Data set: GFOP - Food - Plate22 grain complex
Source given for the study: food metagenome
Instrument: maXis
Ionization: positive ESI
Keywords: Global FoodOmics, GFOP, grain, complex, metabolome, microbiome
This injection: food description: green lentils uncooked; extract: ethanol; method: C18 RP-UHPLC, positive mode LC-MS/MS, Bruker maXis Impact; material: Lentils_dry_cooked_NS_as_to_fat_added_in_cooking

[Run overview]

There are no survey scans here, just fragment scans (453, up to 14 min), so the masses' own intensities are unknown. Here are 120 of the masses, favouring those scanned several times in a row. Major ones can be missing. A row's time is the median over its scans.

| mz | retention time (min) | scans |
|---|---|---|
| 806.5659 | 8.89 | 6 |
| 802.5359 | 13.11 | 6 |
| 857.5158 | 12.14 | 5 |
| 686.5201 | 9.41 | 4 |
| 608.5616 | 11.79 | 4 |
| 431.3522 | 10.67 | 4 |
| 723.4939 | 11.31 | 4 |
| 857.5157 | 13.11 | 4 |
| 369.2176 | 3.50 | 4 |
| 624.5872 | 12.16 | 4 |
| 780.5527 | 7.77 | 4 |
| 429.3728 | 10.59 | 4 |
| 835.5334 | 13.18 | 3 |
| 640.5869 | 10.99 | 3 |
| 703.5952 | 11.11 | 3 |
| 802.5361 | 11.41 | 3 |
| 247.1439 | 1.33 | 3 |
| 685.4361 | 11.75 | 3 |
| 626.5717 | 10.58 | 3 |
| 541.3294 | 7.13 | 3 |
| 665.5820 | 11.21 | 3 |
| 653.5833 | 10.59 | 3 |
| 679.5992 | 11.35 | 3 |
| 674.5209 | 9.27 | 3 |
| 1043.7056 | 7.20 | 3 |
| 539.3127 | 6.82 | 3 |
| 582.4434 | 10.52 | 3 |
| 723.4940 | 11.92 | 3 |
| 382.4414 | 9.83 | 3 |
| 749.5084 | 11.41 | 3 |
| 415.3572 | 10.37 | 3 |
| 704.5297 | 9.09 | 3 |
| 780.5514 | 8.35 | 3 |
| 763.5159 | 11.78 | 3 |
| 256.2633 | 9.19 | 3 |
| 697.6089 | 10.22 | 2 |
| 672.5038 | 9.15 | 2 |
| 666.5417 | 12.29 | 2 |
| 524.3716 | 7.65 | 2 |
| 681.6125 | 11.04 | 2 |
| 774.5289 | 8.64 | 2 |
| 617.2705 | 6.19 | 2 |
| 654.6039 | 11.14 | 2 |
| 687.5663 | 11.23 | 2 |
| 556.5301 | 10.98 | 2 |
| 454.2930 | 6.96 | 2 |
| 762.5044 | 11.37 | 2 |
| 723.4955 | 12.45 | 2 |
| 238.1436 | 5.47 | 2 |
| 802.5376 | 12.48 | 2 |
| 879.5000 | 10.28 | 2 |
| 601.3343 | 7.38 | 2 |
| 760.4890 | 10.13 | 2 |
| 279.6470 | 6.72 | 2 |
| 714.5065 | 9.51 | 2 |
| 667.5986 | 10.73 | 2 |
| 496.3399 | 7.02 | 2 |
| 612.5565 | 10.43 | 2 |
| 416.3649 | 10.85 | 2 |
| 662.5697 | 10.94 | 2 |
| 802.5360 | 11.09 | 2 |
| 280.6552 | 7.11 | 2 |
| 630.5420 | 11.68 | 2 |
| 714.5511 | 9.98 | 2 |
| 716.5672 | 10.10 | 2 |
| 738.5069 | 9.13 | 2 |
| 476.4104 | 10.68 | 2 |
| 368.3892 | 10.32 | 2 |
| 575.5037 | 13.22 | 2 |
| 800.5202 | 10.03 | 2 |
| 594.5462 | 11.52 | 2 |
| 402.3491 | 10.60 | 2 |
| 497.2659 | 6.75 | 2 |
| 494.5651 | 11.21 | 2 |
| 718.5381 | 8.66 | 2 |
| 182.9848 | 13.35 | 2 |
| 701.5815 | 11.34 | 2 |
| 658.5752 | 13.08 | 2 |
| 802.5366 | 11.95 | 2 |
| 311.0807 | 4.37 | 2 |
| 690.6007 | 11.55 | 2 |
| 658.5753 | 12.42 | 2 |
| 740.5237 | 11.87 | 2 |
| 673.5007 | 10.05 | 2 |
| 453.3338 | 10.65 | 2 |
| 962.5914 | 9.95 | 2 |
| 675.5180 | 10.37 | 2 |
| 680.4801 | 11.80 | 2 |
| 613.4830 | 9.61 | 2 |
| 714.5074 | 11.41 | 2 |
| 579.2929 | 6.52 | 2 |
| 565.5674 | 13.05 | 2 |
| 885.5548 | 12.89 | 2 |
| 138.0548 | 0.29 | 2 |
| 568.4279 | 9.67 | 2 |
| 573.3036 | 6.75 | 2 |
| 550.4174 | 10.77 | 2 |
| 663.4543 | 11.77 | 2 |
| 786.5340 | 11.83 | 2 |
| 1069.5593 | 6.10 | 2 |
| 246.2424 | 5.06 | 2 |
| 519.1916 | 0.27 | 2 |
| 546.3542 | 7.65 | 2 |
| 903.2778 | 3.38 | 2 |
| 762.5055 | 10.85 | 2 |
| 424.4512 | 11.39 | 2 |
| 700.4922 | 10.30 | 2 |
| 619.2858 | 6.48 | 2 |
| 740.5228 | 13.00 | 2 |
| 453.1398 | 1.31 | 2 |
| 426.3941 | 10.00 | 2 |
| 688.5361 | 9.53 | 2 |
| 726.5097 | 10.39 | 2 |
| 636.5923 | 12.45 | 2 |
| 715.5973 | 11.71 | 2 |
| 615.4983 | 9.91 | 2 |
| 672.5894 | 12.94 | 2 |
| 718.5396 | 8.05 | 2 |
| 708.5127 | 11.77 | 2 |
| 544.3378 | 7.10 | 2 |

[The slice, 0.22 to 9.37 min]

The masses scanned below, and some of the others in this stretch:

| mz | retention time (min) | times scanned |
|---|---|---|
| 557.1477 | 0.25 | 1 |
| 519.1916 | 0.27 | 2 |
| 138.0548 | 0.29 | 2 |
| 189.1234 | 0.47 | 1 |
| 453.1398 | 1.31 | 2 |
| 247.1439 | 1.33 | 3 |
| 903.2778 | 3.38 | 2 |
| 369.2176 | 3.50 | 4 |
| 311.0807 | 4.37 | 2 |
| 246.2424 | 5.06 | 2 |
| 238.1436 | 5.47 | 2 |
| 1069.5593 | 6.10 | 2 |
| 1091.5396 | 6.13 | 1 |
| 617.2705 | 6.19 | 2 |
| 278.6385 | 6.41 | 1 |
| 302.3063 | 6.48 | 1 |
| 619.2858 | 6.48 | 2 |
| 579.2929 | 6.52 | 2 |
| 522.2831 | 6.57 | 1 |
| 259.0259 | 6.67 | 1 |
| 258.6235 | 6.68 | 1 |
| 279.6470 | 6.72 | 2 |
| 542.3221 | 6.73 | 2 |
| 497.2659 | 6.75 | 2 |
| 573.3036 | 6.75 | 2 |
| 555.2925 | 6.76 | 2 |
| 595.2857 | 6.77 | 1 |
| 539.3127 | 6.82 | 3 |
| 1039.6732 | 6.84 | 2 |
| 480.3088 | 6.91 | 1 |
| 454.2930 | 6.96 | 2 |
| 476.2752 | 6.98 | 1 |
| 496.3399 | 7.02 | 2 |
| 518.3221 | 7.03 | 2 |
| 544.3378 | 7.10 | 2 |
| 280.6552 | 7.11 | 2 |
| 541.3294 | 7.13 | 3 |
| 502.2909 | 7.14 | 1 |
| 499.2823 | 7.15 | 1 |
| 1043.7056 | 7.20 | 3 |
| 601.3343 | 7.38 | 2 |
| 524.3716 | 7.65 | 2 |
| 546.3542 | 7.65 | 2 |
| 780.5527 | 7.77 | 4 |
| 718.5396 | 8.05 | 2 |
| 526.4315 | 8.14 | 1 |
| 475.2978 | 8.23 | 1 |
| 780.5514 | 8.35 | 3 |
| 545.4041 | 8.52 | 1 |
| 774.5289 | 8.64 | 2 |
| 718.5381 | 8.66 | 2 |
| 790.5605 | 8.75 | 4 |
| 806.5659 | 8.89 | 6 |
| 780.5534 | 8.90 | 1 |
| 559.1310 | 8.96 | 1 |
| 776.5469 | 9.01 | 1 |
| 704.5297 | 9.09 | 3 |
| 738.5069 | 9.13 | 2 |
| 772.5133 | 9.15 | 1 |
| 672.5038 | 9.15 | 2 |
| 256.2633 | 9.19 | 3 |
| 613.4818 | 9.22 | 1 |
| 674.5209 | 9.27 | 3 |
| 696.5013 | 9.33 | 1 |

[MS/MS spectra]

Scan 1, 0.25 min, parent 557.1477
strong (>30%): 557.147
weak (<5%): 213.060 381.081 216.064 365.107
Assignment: C19H34KO16+; most likely C19H34O16 as [M+K]+. No structure assigned. This ion alone may not settle the call.
Fragment ions: 557.147 C19H34KO16+ (precursor); 381.081 C12H22KO11+ (C7H12O5 lost); 365.107 C14H21O11+; 216.064 C9H12O6+•; 213.060 C6H13O8+

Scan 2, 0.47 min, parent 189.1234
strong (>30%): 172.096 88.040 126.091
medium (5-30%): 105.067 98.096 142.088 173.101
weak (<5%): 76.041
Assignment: Ion formula C8H17N2O3+; adduct and structure open. This scan alone may not settle the call.

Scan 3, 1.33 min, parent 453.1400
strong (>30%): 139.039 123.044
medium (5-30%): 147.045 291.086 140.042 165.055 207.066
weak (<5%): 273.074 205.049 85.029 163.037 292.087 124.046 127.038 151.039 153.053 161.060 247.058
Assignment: Tentatively Catechin 7-O-glucopyranoside, OCC1OC(Oc2cc(O)c3c(c2)OC(c2ccc(O)c(O)c2)C(O)C3)C(O)C(O)C1O or a related isomer (C21H24O11, [M+H]+).
Fragment ions: 291.086 C15H15O6+ (C6H10O5 lost); 207.066 C11H11O4+; 165.055 C9H9O3+; 147.045 C9H7O2+; 139.039 C7H7O3+; 123.044 C7H7O2+

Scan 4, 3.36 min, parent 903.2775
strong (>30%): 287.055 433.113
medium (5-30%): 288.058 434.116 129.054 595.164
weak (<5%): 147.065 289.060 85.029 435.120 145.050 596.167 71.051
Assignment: C39H51O24+; most likely C39H50O24 as [M+H]+. No structure assigned. Likely class: Flavonoids.
Chance of each structure for C39H50O24 [M+H]+: CC1OC(Oc2c(-c3ccc(O)cc3)oc3cc(OC4OC(C)C(O)C(O)C4OC4OC(CO)C(O)C(O)C4OC4OC(CO)C(O)C(O)C4O)cc(O)c3c2=O)C(O)C(O)C1O, p=0.13; CC1OC(OCC2OC(OC3C(Oc4c(-c5ccc(O)cc5)oc5cc(OC6OC(C)C(O)C(O)C6O)cc(O)c5c4=O)OC(CO)C(O)C3O)C(O)C(O)C2O)C(O)C(O)C1O, p=0.08; CC1OC(OC2C(O)C(C)OC(Oc3cc(O)c4c(=O)c(OC5OC(COC6OC(CO)C(O)C(O)C6O)C(O)C(O)C5O)c(-c5ccc(O)cc5)oc4c3)C2O)C(O)C(O)C1O, p=0.07; CC1OC(Oc2cc(O)c3c(=O)c(OC4OC(C)C(OC5OC(CO)C(O)C(O)C5O)C(O)C4O)c(-c4ccc(O)cc4)oc3c2)C(O)C(O)C1OC1OC(CO)C(O)C(O)C1O, p=0.04; not listed, p=0.68
Fragment ions: 595.164 C27H31O15+; 433.113 C21H21O10+; 287.055 C15H11O6+; 147.065 C6H11O4+; 129.054 C6H9O3+

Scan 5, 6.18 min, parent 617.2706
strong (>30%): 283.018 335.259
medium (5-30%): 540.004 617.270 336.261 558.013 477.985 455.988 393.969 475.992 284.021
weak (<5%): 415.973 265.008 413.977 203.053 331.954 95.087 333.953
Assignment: C27H47NaO12P+; most likely C27H47O12P as [M+Na]+. No structure assigned.
Fragment ions: 617.270 C27H47NaO12P+ (precursor); 335.259 C21H35O3+; 283.018 C6H13NaO9P+

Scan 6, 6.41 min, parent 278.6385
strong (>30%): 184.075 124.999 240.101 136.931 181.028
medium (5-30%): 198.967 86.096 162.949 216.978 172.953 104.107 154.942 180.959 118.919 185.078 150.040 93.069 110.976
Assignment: No formula scored well. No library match.

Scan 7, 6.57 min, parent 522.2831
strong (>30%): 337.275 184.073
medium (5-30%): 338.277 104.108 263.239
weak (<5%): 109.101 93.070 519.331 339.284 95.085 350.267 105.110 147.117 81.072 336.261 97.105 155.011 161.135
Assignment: A weak lead: LPS 18:2, C24H44NO9P, [M+H]+.
Fragment ions: 337.275 C21H37O3+ (C3H8NO6P lost); 184.073 C5H15NO4P+; 109.101 C8H13+; 104.108 C5H14NO+; 93.070 C7H9+

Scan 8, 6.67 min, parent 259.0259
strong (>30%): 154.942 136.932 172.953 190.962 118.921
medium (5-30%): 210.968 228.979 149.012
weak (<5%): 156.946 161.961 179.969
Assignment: Likely inorganic or metal-containing ion.

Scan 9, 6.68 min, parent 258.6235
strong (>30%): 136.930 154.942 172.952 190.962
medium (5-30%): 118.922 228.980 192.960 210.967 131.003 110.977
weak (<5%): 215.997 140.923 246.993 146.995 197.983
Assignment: Likely inorganic or metal-containing ion.

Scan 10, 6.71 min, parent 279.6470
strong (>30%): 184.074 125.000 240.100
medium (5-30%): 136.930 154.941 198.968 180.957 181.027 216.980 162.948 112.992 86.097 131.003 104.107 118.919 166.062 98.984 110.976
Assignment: No formula scored well. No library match.

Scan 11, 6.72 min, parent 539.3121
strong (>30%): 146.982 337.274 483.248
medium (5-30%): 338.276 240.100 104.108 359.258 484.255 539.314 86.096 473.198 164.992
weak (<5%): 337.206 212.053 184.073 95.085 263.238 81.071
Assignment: Low-mass fragments fit 104.108 C5H14NO+, 86.096 C5H12N+. No formula scored well. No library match.

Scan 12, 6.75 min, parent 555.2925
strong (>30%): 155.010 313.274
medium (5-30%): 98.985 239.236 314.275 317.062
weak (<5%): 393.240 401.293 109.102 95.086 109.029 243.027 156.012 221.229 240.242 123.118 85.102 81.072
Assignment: Probably LPI 16:0, C25H49O12P, as [M+H-H2O]+.
Fragment ions: 393.240 C19H38O6P+ (C6H10O5 lost); 317.062 C9H18O10P+; 313.274 C19H37O3+; 155.010 C3H8O5P+; 98.985 H4O4P+

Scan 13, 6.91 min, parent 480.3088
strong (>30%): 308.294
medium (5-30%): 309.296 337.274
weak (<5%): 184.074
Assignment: C23H47NO7P+; most likely C23H46NO7P as [M+H]+. No structure assigned.
Fragment ions: 337.274 C21H37O3+; 308.294 C20H38NO+ (C3H9O6P lost); 184.074 C5H15NO4P+

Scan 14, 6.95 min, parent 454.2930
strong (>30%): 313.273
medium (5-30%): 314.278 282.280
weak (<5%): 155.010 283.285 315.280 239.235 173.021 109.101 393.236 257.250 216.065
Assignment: Fragments are those of a lysophosphatidylethanolamine. Mass fits LPE 16:0, C21H44NO7P, as [M+H]+.
Fragment ions: 313.273 C19H37O3+ (C2H8NO4P lost); 282.280 C18H36NO+ (C3H9O6P lost); 155.010 C3H8O5P+

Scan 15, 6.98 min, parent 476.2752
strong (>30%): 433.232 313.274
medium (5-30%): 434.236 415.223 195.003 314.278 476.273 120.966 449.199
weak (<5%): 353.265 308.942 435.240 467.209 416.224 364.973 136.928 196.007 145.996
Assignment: Elutes with scan 14, and together they fit one molecule, C21H44NO7P, as [M+H]+ there and [M+Na]+ here. A weak lead: LPE 16:0, C21H44NO7P, [M+Na]+.
Fragment ions: 476.273 C21H44NNaO7P+ (precursor); 433.232 C19H39NaO7P+ (C2H5N lost); 415.223 C19H37NaO6P+ (C2H7NO lost); 353.265 C19H38NaO4+ (C2H6NO3P lost); 313.274 C19H37O3+ (C2H7NNaO4P lost); 195.003 C3H9NaO6P+

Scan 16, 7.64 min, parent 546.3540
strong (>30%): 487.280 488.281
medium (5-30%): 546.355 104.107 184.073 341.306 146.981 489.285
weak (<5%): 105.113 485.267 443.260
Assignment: A weak lead: LPC 18:0, C26H54NO7P, [M+Na]+.
Fragment ions: 546.355 C26H54NNaO7P+ (precursor); 487.280 C23H45NaO7P+ (C3H9N lost); 341.306 C21H41O3+; 146.981 C2H5NaO4P+; 104.107 C5H14NO+

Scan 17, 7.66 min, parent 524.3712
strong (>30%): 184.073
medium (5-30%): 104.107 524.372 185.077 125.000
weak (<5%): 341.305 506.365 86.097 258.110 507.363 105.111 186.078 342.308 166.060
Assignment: Elutes with scan 16, and the two masses fit one molecule, C26H54NO7P, as [M+Na]+ there and [M+H]+ here. [M+H]+ of LPC 18:0, C26H54NO7P (rule-based lipid annotation).
Fragment ions: 524.372 C26H55NO7P+ (precursor); 341.305 C21H41O3+ (C5H14NO4P lost); 184.073 C5H15NO4P+; 125.000 C2H6O4P+; 104.107 C5H14NO+

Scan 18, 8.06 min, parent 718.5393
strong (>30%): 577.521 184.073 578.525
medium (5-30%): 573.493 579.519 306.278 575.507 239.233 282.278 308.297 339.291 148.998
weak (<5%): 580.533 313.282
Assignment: Ion formula C39H77NO8P+; adduct and structure open. Likely class: Glycerophospholipids.
Fragment ions: 580.533 C36H70NO4+ (C3H7O4P lost); 577.521 C37H69O4+ (C2H8NO4P lost); 339.291 C21H39O3+; 308.297 C20H38NO+; 306.278 C20H36NO+; 282.278 C18H36NO+; 184.073 C5H15NO4P+

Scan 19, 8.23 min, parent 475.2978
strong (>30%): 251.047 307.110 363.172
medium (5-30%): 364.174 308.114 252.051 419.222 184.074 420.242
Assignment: C28H44O4P+; most likely C28H43O4P as [M+H]+. No structure assigned.
Fragment ions: 363.172 C20H28O4P+ (C8H16 lost); 307.110 C16H20O4P+ (C12H24 lost); 251.047 C12H12O4P+

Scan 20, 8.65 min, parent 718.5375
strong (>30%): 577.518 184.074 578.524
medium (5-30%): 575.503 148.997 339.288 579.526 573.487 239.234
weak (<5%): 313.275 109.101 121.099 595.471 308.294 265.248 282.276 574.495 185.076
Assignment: Ion formula C39H77NO8P+; adduct and structure open.
Fragment ions: 577.518 C37H69O4+ (C2H8NO4P lost); 575.503 C37H67O4+; 573.487 C37H65O4+; 313.275 C19H37O3+; 184.074 C5H15NO4P+; 109.101 C8H13+

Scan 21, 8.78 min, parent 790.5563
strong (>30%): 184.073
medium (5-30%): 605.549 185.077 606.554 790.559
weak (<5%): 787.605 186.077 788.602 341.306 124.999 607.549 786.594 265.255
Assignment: C42H81NO10P+; most likely C42H80NO10P as [M+H]+. No structure assigned.
Fragment ions: 790.559 C42H81NO10P+ (precursor); 605.549 C39H73O4+ (C3H8NO6P lost); 184.073 C5H15NO4P+

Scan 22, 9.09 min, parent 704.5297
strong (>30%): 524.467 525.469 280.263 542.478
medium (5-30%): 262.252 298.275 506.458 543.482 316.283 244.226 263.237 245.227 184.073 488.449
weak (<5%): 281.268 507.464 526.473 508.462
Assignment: A weak lead: HexCer 32:1;O4, C38H73NO10, [M+H]+.
Fragment ions: 542.478 C32H64NO5+ (C6H10O5 lost); 524.467 C32H62NO4+ (C6H12O6 lost); 506.458 C32H60NO3+ (C6H14O7 lost); 316.283 C18H38NO3+; 298.275 C18H36NO2+; 280.263 C18H34NO+; 263.237 C18H31O+; 262.252 C18H32N+; 245.227 C18H29+

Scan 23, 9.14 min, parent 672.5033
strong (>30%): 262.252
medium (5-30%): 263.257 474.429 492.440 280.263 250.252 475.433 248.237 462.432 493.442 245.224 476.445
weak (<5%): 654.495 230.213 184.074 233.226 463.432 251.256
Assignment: Probably HexCer 31:2;O3, C37H69NO9, as [M+H]+.
Fragment ions: 654.495 C37H68NO8+ (H2O lost); 492.440 C31H58NO3+ (C6H12O6 lost); 476.445 C31H58NO2+ (C6H12O7 lost); 462.432 C30H56NO2+; 280.263 C18H34NO+; 262.252 C18H32N+; 250.252 C17H32N+; 248.237 C17H30N+

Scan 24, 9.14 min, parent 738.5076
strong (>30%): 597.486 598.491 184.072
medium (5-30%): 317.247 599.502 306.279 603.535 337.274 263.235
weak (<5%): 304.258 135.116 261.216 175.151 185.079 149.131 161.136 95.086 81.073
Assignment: Ion formula C41H73NO8P+; adduct and structure open.

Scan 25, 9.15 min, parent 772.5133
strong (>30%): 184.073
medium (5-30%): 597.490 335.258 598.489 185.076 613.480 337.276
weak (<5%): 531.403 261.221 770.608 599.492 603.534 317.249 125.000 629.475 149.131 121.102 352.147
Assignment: A weak lead: PS 35:3, C41H74NO10P, [M+H]+. This scan alone may not settle the call.
Fragment ions: 613.480 C32H70O8P+ (C9H5NO2 lost); 597.490 C39H65O4+; 531.403 C33H55O5+; 337.276 C21H37O3+; 335.258 C21H35O3+; 261.221 C18H29O+; 184.073 C5H15NO4P+

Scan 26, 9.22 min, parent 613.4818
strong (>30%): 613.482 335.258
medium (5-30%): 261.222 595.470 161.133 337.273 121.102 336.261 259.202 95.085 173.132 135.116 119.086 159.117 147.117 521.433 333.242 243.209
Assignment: C39H65O5+; most likely C39H64O5 as [M+H]+. No structure assigned.
Fragment ions: 613.482 C39H65O5+ (precursor); 595.470 C39H63O4+ (H2O lost); 337.273 C21H37O3+; 335.258 C21H35O3+; 333.242 C21H33O3+; 261.222 C18H29O+; 173.132 C13H17+; 161.133 C12H17+; 159.117 C12H15+; 147.117 C11H15+; 135.116 C10H15+; 121.102 C9H13+; 119.086 C9H11+; 95.085 C7H11+

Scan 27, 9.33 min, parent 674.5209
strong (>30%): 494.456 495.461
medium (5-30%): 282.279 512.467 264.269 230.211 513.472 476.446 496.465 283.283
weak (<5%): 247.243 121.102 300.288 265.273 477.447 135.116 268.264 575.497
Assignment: C37H72NO9+; most likely C37H71NO9 as [M+H]+. No structure assigned.
Fragment ions: 512.467 C31H62NO4+ (C6H10O5 lost); 494.456 C31H60NO3+ (C6H12O6 lost); 476.446 C31H58NO2+ (C6H14O7 lost); 282.279 C18H36NO+; 264.269 C18H34N+; 247.243 C18H31+; 230.211 C13H28NO2+

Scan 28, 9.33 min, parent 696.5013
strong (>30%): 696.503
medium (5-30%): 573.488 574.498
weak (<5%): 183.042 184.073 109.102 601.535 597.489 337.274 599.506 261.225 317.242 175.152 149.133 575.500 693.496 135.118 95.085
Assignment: Elutes with scan 27, and together they fit one molecule, C37H71NO9, as [M+H]+ there and [M+Na]+ here. [M+Na]+ of HexCer 31:1;O3, C37H71NO9. This ion alone may not settle the call.
Fragment ions: 696.503 C37H71NNaO9+ (precursor); 573.488 C35H66NaO4+ (C2H5NO5 lost); 337.274 C21H37O3+; 149.133 C11H17+; 135.118 C10H15+; 109.102 C8H13+; 95.085 C7H11+

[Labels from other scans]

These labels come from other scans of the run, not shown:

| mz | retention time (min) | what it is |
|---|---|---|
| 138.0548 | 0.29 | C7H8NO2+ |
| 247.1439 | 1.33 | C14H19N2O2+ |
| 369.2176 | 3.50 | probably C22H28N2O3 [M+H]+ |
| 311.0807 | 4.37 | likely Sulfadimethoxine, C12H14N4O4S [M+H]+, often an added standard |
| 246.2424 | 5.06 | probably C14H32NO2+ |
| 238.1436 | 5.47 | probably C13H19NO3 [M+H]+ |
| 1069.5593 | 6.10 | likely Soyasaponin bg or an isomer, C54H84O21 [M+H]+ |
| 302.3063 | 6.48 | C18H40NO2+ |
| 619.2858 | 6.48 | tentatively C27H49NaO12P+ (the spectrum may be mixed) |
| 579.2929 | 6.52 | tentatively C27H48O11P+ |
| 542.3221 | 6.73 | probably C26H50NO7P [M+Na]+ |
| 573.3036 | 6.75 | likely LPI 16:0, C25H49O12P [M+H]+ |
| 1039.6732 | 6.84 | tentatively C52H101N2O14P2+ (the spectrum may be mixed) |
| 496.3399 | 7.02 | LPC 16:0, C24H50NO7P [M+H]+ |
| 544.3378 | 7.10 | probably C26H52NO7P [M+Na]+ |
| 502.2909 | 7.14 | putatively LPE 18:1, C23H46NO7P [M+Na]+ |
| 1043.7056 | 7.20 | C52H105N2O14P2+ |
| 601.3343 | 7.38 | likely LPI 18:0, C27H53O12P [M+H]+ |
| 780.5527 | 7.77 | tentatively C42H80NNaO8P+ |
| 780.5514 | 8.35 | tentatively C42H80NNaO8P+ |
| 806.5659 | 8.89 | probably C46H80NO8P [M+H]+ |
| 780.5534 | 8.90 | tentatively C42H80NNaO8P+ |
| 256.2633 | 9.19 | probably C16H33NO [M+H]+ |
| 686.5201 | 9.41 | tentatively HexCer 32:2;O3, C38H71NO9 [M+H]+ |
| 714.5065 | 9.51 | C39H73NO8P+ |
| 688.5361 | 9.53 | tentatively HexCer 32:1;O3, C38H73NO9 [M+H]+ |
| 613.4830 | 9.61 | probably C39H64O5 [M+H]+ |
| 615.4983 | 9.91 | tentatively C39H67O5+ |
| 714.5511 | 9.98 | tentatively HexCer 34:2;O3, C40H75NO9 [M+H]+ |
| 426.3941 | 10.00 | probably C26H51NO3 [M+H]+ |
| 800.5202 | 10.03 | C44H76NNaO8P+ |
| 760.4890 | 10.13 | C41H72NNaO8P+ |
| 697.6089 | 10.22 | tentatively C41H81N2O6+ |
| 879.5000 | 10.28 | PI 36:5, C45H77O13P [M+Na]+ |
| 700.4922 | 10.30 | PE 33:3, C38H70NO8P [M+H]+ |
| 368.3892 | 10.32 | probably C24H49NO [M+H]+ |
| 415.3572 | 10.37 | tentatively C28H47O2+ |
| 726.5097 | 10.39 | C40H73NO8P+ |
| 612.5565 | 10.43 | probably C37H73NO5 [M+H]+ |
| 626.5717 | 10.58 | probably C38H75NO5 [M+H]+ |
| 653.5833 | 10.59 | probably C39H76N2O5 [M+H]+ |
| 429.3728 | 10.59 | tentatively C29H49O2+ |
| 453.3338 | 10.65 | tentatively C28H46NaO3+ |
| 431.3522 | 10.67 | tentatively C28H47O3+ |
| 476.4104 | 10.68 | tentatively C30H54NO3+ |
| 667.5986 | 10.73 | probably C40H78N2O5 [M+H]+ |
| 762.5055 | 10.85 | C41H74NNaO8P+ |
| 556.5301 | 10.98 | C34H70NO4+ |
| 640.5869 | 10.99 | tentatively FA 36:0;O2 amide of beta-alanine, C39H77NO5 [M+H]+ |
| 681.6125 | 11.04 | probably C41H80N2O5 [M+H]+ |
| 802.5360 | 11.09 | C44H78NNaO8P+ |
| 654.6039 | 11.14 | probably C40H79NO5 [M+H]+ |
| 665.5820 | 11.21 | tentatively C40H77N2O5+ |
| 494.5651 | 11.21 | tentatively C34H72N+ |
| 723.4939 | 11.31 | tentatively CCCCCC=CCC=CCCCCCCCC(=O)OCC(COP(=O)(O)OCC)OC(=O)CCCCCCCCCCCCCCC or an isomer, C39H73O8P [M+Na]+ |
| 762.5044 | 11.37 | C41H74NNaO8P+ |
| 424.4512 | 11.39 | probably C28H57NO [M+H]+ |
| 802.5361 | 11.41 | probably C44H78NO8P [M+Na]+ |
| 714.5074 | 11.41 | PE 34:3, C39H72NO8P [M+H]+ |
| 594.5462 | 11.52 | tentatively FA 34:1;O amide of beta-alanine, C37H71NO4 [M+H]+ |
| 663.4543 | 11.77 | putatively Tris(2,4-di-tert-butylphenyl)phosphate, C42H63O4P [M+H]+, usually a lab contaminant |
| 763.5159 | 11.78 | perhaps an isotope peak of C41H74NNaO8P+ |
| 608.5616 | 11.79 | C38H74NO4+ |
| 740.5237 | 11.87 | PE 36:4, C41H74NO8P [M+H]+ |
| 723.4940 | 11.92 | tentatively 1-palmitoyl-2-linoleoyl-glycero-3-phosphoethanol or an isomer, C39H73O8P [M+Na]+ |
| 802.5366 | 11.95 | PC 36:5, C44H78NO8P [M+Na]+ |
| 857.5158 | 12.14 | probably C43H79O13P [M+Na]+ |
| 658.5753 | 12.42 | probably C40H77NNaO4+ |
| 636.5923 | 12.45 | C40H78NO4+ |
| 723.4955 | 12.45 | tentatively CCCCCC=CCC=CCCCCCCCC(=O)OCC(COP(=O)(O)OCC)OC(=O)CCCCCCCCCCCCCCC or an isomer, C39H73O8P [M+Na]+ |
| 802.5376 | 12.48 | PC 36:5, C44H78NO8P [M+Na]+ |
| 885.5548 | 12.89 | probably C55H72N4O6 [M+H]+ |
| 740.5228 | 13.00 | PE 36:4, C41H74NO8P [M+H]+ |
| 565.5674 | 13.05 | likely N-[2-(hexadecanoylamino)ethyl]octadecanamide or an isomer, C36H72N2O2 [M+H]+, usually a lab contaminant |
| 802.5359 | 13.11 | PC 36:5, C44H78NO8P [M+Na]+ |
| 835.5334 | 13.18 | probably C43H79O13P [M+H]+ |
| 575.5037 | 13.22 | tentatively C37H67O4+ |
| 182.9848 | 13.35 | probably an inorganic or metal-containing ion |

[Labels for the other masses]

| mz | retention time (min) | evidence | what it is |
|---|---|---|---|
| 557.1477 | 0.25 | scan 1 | probably C19H34O16 [M+K]+ |
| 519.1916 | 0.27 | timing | probably [M+H]+ of the molecule that gives 557.1477 (C19H34O16) |
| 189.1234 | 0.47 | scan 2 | probably C8H17N2O3+ |
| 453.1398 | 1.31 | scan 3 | tentatively Catechin 7-O-glucopyranoside or an isomer, C21H24O11 [M+H]+ |
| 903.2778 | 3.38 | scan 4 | probably C39H50O24 [M+H]+ |
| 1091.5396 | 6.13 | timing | probably [M+Na]+ of the molecule that gives 1069.5593 (likely Soyasaponin bg or an isomer) |
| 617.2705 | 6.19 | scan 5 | probably C27H47O12P [M+Na]+ |
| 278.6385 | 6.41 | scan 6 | not assigned |
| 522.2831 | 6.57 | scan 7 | tentatively LPS 18:2, C24H44NO9P [M+H]+ |
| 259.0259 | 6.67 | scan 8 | probably an inorganic or metal-containing ion |
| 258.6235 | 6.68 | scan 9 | probably an inorganic or metal-containing ion |
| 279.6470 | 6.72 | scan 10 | not assigned |
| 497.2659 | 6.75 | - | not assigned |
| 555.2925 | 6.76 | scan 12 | likely LPI 16:0, C25H49O12P [M+H-H2O]+ |
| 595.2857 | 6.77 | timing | probably [M+Na]+ of the molecule that gives 573.3036 (likely LPI 16:0) |
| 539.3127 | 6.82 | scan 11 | not assigned |
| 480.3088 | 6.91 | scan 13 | probably C23H46NO7P [M+H]+ |
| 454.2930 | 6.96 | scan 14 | LPE 16:0, C21H44NO7P [M+H]+ |
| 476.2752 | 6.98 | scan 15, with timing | probably [M+Na]+ of the molecule that gives 454.2930 (LPE 16:0) |
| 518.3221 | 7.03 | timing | probably [M+Na]+ of the molecule that gives 496.3399 (LPC 16:0) |
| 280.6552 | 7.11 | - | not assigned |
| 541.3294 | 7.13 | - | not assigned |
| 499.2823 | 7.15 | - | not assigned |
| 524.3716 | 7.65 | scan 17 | LPC 18:0, C26H54NO7P [M+H]+ |
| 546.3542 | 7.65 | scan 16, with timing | probably [M+Na]+ of the molecule that gives 524.3716 (LPC 18:0) |
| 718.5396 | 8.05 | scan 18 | C39H77NO8P+ |
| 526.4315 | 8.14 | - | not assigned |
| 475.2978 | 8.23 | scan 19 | probably C28H43O4P [M+H]+ |
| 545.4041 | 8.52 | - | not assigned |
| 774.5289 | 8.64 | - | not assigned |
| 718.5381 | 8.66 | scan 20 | C39H77NO8P+ |
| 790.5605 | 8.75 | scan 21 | probably C42H80NO10P [M+H]+ |
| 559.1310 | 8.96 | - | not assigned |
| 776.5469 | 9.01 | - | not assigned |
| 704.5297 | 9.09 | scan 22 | tentatively HexCer 32:1;O4, C38H73NO10 [M+H]+ |
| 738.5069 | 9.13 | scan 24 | probably C41H73NO8P+ |
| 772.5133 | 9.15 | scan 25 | tentatively PS 35:3, C41H74NO10P [M+H]+ |
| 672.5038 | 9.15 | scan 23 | likely HexCer 31:2;O3, C37H69NO9 [M+H]+ |
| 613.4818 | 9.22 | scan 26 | probably C39H64O5 [M+H]+ |
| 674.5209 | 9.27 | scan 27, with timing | probably [M+H]+ of the molecule that gives 696.5013 (likely HexCer 31:1;O3) |
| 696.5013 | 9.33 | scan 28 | likely HexCer 31:1;O3, C37H71NO9 [M+Na]+ |
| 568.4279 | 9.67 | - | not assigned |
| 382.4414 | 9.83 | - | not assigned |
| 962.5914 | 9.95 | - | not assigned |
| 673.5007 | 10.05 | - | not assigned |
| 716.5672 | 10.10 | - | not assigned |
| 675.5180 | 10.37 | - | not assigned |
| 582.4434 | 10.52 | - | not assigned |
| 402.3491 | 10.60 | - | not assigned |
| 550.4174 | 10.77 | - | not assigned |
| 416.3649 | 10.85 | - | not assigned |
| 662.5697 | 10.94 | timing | probably [M+Na]+ of the molecule that gives 640.5869 (tentatively FA 36:0;O2 amide of beta-alanine) |
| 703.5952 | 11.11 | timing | probably [M+Na]+ of the molecule that gives 681.6125 (C41H80N2O5) |
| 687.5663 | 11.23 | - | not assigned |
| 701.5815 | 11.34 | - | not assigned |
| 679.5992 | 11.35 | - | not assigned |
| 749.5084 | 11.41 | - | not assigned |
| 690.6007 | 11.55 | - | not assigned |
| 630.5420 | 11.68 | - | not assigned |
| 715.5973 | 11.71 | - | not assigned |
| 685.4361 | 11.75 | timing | probably [M+Na]+ of the molecule that gives 663.4543 (putatively Tris(2,4-di-tert-butylphenyl)phosphate), usually a lab contaminant |
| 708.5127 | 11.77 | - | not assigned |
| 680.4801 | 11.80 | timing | probably [M+NH4]+ of the molecule that gives 663.4543 (putatively Tris(2,4-di-tert-butylphenyl)phosphate), usually a lab contaminant |
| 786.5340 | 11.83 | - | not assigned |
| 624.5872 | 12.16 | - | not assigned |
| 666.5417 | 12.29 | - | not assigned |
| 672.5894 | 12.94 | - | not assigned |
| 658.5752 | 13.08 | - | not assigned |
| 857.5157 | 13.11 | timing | probably [M+Na]+ of the molecule that gives 835.5334 (C43H79O13P) |

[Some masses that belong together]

- At 0.25 min, 2 masses probably come from one molecule, C19H34O16: 557.1477 [M+K]+ and 519.1916 [M+H]+.
- At 6.10 min, 2 masses probably come from one molecule, likely Soyasaponin bg or an isomer (C54H84O21): 1069.5593 [M+H]+ and 1091.5396 [M+Na]+.
- At 6.75 min, 2 masses probably come from one molecule, likely LPI 16:0 (C25H49O12P): 573.3036 [M+H]+ and 595.2857 [M+Na]+.
- At 6.96 min, 2 masses probably come from one molecule, LPE 16:0 (C21H44NO7P): 454.2930 [M+H]+ and 476.2752 [M+Na]+.
- At 7.02 min, 2 masses probably come from one molecule, LPC 16:0 (C24H50NO7P): 496.3399 [M+H]+ and 518.3221 [M+Na]+.
- At 7.65 min, 2 masses probably come from one molecule, LPC 18:0 (C26H54NO7P): 524.3716 [M+H]+ and 546.3542 [M+Na]+.
- At 9.33 min, 2 masses probably come from one molecule, likely HexCer 31:1;O3 (C37H71NO9): 696.5013 [M+Na]+ and 674.5209 [M+H]+.
- At 10.99 min, 2 masses probably come from one molecule, tentatively FA 36:0;O2 amide of beta-alanine (C39H77NO5): 640.5869 [M+H]+ and 662.5697 [M+Na]+.
- At 11.04 min, 2 masses probably come from one molecule, C41H80N2O5: 681.6125 [M+H]+ and 703.5952 [M+Na]+.
- At 11.77 min, 3 masses probably come from one molecule, putatively Tris(2,4-di-tert-butylphenyl)phosphate (C42H63O4P), usually a lab contaminant: 663.4543 [M+H]+, 685.4361 [M+Na]+ and 680.4801 [M+NH4]+.
- At 13.18 min, 2 masses probably come from one molecule, C43H79O13P: 835.5334 [M+H]+ and 857.5157 [M+Na]+.